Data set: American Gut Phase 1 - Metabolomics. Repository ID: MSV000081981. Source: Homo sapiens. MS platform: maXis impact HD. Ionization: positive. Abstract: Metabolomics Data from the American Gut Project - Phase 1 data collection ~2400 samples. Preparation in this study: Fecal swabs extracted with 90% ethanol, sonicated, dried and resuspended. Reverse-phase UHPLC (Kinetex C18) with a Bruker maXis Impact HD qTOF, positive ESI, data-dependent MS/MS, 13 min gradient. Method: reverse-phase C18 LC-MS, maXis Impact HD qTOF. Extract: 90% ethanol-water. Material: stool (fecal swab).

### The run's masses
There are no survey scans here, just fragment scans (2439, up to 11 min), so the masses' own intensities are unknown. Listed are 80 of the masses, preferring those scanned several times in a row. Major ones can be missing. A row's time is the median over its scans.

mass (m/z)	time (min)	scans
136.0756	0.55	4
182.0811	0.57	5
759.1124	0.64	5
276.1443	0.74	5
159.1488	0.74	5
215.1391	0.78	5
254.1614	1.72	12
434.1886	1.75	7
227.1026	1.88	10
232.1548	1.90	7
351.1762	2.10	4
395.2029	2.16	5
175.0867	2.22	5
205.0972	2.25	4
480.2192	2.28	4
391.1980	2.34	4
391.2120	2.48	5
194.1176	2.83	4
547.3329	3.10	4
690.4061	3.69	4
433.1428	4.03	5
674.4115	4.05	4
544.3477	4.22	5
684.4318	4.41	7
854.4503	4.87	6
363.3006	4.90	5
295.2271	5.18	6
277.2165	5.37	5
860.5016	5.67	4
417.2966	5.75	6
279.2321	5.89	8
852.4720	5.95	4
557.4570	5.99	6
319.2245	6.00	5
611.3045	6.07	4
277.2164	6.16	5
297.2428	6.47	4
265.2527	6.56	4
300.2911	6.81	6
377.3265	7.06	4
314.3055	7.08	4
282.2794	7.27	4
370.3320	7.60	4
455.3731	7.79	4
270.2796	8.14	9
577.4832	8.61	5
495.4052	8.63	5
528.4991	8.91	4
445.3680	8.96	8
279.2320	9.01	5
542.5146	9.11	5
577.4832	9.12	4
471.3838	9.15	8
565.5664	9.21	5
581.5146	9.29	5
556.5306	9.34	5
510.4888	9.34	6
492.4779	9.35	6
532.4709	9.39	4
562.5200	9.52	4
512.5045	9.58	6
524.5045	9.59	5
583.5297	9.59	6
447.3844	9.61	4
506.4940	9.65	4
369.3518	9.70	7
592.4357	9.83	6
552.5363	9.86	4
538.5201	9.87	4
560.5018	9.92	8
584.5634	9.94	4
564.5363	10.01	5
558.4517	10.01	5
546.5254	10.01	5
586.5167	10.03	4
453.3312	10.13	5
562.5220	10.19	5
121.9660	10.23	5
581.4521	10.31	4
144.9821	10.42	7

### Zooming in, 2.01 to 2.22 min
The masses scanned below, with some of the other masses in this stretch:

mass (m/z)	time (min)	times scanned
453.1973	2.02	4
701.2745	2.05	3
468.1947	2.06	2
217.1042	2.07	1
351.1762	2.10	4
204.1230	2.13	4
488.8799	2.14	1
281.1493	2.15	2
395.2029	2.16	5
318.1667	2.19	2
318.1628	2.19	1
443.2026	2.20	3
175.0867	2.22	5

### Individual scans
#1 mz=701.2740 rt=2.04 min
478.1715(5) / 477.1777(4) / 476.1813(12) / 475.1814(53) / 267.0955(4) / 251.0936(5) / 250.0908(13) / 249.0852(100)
No formula scored well. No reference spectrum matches.

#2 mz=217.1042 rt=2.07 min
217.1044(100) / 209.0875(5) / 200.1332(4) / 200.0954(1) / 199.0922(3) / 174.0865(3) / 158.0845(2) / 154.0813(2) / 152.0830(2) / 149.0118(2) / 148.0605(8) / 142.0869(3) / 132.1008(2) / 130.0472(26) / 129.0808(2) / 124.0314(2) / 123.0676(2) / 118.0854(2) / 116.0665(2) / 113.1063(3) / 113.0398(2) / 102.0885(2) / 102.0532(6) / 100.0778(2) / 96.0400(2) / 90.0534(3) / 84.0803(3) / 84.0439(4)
Neutral losses: H2O to 199.0922. Low-mass fragments fit 174.0865 C6H12N3O3+, 84.0803 C5H10N+, 84.0439 C4H6NO+. No formula scored well. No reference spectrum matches.

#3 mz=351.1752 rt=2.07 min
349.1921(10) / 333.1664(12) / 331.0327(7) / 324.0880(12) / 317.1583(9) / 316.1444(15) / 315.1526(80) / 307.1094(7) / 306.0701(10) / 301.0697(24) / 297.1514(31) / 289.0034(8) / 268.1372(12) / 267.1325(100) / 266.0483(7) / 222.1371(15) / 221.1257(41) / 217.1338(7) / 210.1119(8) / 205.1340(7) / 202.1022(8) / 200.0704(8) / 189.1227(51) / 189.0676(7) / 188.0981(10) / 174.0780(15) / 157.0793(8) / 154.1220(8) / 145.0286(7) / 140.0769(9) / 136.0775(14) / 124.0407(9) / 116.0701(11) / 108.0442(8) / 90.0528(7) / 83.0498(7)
C14H27N2O8+; most likely C14H26N2O8 as [M+H]+. No structure assigned. A better scan would help confirm this.
Structure candidates for C14H26N2O8 [M+H]+, most likely first:
- CC(C)CC(NC(=O)CNCC(=O)C(O)C(O)C(O)CO)C(=O)O (in silico), p=7%
- CC(C)CC(NC(=O)CNC(C=O)C(O)C(O)C(O)CO)C(=O)O (in silico), p=6%
- something else, p=87%
Annotated peaks:
- m/z 83.0498 C5H7O+
- m/z 108.0442 C6H6NO+
- m/z 116.0701 C5H10NO2+
- m/z 145.0286 C9H5O2+
- m/z 154.1220 C9H16NO+ (C5H11NO7 lost)
- m/z 174.0780 C10H10N2O+•
- m/z 189.1227 C8H17N2O3+ (C6H10O5 lost)
- m/z 205.1340 C12H17N2O+
- m/z 210.1119 C11H16NO3+
- m/z 217.1338 C13H17N2O+
- m/z 267.1325 C13H19N2O4+

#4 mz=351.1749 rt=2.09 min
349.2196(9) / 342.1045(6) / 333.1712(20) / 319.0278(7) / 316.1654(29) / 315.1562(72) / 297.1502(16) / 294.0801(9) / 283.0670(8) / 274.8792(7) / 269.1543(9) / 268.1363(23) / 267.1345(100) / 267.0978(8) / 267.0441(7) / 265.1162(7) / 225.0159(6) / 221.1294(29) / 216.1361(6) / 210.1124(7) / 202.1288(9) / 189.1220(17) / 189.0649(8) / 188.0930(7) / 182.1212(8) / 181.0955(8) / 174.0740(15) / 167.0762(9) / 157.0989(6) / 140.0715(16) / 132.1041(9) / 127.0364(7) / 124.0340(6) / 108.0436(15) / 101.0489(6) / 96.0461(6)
Ion formula probably C14H27N2O8+. A better scan would help confirm this.

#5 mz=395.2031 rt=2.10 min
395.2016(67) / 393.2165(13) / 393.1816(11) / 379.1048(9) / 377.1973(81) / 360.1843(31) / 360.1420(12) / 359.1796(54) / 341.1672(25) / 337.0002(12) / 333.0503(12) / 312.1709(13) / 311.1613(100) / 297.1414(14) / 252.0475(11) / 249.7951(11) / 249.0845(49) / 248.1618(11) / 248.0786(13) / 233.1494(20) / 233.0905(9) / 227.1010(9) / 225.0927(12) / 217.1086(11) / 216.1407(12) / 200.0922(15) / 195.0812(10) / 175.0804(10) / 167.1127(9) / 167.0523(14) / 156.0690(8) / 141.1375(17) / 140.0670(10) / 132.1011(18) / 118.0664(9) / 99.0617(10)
Neutral losses: C6H10O5 to 233.1494. No formula scored well. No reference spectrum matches.

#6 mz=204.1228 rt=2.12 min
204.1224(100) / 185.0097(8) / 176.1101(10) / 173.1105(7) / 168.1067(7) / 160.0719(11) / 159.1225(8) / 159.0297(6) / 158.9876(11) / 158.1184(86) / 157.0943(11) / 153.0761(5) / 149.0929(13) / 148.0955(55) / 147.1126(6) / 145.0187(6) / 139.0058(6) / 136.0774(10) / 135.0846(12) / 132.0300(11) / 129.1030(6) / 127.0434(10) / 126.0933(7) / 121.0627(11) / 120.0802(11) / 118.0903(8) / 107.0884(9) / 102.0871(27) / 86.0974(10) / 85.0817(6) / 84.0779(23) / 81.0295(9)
Composition C9H18NO4+; not identified further.

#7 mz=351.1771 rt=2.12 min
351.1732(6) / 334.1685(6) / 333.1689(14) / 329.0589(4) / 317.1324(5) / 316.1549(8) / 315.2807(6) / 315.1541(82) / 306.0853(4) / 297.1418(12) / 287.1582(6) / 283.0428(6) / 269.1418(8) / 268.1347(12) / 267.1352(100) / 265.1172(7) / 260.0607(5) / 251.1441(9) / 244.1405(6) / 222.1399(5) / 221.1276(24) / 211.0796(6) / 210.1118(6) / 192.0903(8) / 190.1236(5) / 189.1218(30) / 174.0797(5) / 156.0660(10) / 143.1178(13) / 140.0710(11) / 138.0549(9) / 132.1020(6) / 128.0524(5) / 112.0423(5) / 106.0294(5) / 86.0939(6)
Ion formula probably C14H27N2O8+. A better scan would help confirm this.

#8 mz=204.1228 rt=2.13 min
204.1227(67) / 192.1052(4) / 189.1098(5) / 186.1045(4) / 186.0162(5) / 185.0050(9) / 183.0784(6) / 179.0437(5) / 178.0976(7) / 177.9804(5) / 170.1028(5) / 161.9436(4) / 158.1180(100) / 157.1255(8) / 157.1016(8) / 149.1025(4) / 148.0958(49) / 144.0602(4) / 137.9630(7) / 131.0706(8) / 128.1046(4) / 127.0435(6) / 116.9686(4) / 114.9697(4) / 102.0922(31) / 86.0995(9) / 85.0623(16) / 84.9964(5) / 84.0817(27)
Composition C9H18NO4+; not identified further. Class: Carboxylic acids and derivatives. A better scan would help confirm this.
Annotated peaks:
- m/z 131.0706 C6H11O3+ (C3H7NO lost)
- m/z 148.0958 C6H14NO3+ (C3H4O lost)
- m/z 158.1180 C8H16NO2+ (CH2O2 lost)
- m/z 204.1227 C9H18NO4+ precursor

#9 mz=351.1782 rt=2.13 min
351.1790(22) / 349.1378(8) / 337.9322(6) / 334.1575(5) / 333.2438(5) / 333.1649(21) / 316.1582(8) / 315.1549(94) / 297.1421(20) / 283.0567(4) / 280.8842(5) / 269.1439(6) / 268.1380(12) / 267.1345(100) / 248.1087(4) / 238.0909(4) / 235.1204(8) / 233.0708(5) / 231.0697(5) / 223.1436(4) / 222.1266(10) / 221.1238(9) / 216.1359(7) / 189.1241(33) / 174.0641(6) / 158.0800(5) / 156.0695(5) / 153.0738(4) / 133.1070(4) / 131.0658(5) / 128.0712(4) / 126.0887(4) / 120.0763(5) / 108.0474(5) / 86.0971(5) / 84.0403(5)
C14H27N2O8+; most likely C14H26N2O8 as [M+H]+. No structure assigned.

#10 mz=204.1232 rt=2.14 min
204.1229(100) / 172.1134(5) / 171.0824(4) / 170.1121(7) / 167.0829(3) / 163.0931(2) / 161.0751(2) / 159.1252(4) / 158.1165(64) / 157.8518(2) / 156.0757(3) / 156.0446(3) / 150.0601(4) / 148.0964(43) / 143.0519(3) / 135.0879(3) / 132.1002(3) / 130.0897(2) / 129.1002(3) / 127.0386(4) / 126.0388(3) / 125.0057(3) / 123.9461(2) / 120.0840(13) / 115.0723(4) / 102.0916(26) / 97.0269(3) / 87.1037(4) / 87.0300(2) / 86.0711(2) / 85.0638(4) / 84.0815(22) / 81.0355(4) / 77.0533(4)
Composition C9H18NO4+; not identified further. Class: Carboxylic acids and derivatives. A better scan would help confirm this.
Annotated peaks:
- m/z 84.0815 C5H10N+ (C4H8O4 lost)
- m/z 85.0638 C5H9O+ (C4H9NO3 lost)
- m/z 102.0916 C5H12NO+ (C4H6O3 lost)
- m/z 127.0386 C6H7O3+
- m/z 148.0964 C6H14NO3+ (C3H4O lost)
- m/z 158.1165 C8H16NO2+ (CH2O2 lost)
- m/z 204.1229 C9H18NO4+ precursor

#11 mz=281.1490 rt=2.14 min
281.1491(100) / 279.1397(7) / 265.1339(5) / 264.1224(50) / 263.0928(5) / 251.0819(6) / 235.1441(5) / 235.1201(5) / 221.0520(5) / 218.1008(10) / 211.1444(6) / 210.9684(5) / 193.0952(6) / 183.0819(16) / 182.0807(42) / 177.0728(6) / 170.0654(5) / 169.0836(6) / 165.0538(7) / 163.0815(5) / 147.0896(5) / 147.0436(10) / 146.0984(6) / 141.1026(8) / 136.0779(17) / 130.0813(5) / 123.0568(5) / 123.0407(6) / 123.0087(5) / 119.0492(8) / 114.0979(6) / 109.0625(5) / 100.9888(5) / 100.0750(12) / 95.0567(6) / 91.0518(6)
Ion formula probably C14H21N2O4+.
Structure candidates for C14H20N2O4 [M+H]+, most likely first:
- 2-(5-aminopentanoylamino)-3-(4-hydroxyphenyl)propanoic acid, NCCCCC(=O)NC(Cc1ccc(O)cc1)C(=O)O, p=15%
- 2-(4-aminopentanoylamino)-3-(4-hydroxyphenyl)propanoic acid, CC(N)CCC(=O)NC(Cc1ccc(O)cc1)C(=O)O, p=13%
- CC(CN)CC(=O)NC(Cc1ccc(O)cc1)C(=O)O, p=4%
- something else, p=68%
Annotated peaks:
- m/z 100.0750 C5H10NO+ (C9H11NO3 lost)
- m/z 119.0492 C8H7O+ (C6H14N2O3 lost)
- m/z 123.0407 C2H7N2O4+ (C12H14 lost)
- m/z 141.1026 C7H13N2O+ (C7H8O3 lost)
- m/z 147.0436 C9H7O2+ (C5H14N2O2 lost)
- m/z 165.0538 C9H9O3+ (C5H12N2O lost)
- m/z 182.0807 C9H12NO3+ (C5H9NO lost)
- m/z 211.1444 C11H19N2O2+ (C3H2O2 lost)
- m/z 235.1441 C13H19N2O2+ (CH2O2 lost)
- m/z 264.1224 C14H18NO4+ (NH3 lost)
- m/z 281.1491 C14H21N2O4+ precursor

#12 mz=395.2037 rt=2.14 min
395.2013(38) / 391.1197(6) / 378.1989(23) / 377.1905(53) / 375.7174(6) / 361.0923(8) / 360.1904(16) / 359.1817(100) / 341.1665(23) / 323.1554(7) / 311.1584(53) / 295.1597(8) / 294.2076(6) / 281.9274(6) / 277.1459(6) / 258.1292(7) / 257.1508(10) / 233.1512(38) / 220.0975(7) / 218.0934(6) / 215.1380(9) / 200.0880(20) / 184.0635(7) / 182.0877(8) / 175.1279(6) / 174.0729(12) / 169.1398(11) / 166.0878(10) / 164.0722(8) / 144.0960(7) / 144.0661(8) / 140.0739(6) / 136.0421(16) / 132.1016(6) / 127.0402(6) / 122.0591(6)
Neutral losses: 2 H2O to 359.1817, C6H10O5 to 233.1512. Low-mass fragments fit 132.1016 C6H14NO2+. No formula scored well. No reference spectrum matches.

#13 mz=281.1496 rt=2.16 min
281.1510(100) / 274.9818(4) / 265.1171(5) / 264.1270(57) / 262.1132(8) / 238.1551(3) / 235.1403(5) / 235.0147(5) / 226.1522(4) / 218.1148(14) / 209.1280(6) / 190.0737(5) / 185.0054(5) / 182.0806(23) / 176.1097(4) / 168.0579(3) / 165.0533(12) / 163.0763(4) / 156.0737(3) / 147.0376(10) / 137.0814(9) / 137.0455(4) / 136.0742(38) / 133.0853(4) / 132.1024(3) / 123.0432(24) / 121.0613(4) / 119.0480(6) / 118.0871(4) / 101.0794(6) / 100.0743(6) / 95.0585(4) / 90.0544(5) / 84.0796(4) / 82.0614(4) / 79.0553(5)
Low-mass fragments fit 133.0853 C6H13O3+, 90.0544 C3H8NO2+. No formula scored well. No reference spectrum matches.

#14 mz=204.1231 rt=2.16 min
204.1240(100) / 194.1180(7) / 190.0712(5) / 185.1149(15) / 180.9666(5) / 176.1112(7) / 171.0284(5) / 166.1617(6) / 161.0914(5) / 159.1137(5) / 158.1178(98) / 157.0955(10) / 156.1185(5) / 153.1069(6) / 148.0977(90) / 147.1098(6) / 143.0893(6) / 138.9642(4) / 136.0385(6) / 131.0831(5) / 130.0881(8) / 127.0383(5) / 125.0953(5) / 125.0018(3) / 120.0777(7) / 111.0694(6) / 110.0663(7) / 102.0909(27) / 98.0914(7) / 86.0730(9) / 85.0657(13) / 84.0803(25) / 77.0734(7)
Composition C9H18NO4+; not identified further. Class: Carboxylic acids and derivatives. A better scan would help confirm this.
Annotated peaks:
- m/z 84.0803 C5H10N+ (C4H8O4 lost)
- m/z 102.0909 C5H12NO+ (C4H6O3 lost)
- m/z 125.0953 C8H13O+ (CH5NO3 lost)
- m/z 127.0383 C6H7O3+
- m/z 158.1178 C8H16NO2+ (CH2O2 lost)
- m/z 204.1240 C9H18NO4+ precursor

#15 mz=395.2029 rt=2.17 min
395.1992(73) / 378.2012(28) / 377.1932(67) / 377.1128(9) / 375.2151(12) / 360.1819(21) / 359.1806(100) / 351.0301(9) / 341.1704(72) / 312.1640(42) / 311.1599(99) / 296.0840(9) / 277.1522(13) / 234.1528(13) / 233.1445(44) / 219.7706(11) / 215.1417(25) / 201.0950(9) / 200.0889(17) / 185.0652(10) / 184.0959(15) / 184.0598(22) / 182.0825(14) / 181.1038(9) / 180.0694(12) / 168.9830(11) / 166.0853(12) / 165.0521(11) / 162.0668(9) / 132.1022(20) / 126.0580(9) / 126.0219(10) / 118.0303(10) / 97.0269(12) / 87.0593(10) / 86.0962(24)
Neutral losses: 2 H2O to 359.1806, 3 H2O to 341.1704. Low-mass fragments fit 132.1022 C6H14NO2+, 86.0962 C5H12N+. Formula candidates: C17H35N2O4S2+ 0.10. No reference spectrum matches.

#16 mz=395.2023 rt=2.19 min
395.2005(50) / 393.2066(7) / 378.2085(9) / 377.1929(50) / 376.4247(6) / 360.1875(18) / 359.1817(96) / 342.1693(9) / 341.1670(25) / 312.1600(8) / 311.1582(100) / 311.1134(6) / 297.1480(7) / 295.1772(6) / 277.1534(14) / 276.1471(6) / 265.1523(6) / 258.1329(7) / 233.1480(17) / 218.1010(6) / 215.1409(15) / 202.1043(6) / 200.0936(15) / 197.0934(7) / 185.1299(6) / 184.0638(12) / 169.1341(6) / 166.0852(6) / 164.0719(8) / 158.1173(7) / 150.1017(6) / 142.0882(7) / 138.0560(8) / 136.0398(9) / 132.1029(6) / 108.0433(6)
Ion formula probably C16H31N2O9+.

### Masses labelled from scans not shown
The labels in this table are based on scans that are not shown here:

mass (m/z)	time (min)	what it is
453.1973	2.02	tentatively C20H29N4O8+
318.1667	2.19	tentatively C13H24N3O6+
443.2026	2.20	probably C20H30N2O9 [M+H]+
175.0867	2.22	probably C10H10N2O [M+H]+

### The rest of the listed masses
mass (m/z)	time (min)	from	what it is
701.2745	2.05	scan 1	unknown
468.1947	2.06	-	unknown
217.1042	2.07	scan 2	unknown
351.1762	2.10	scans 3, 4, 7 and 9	probably C14H26N2O8 [M+H]+
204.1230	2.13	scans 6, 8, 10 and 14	probably C9H18NO4+
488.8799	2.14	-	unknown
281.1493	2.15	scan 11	tentatively C14H21N2O4+
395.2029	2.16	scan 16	tentatively C16H31N2O9+
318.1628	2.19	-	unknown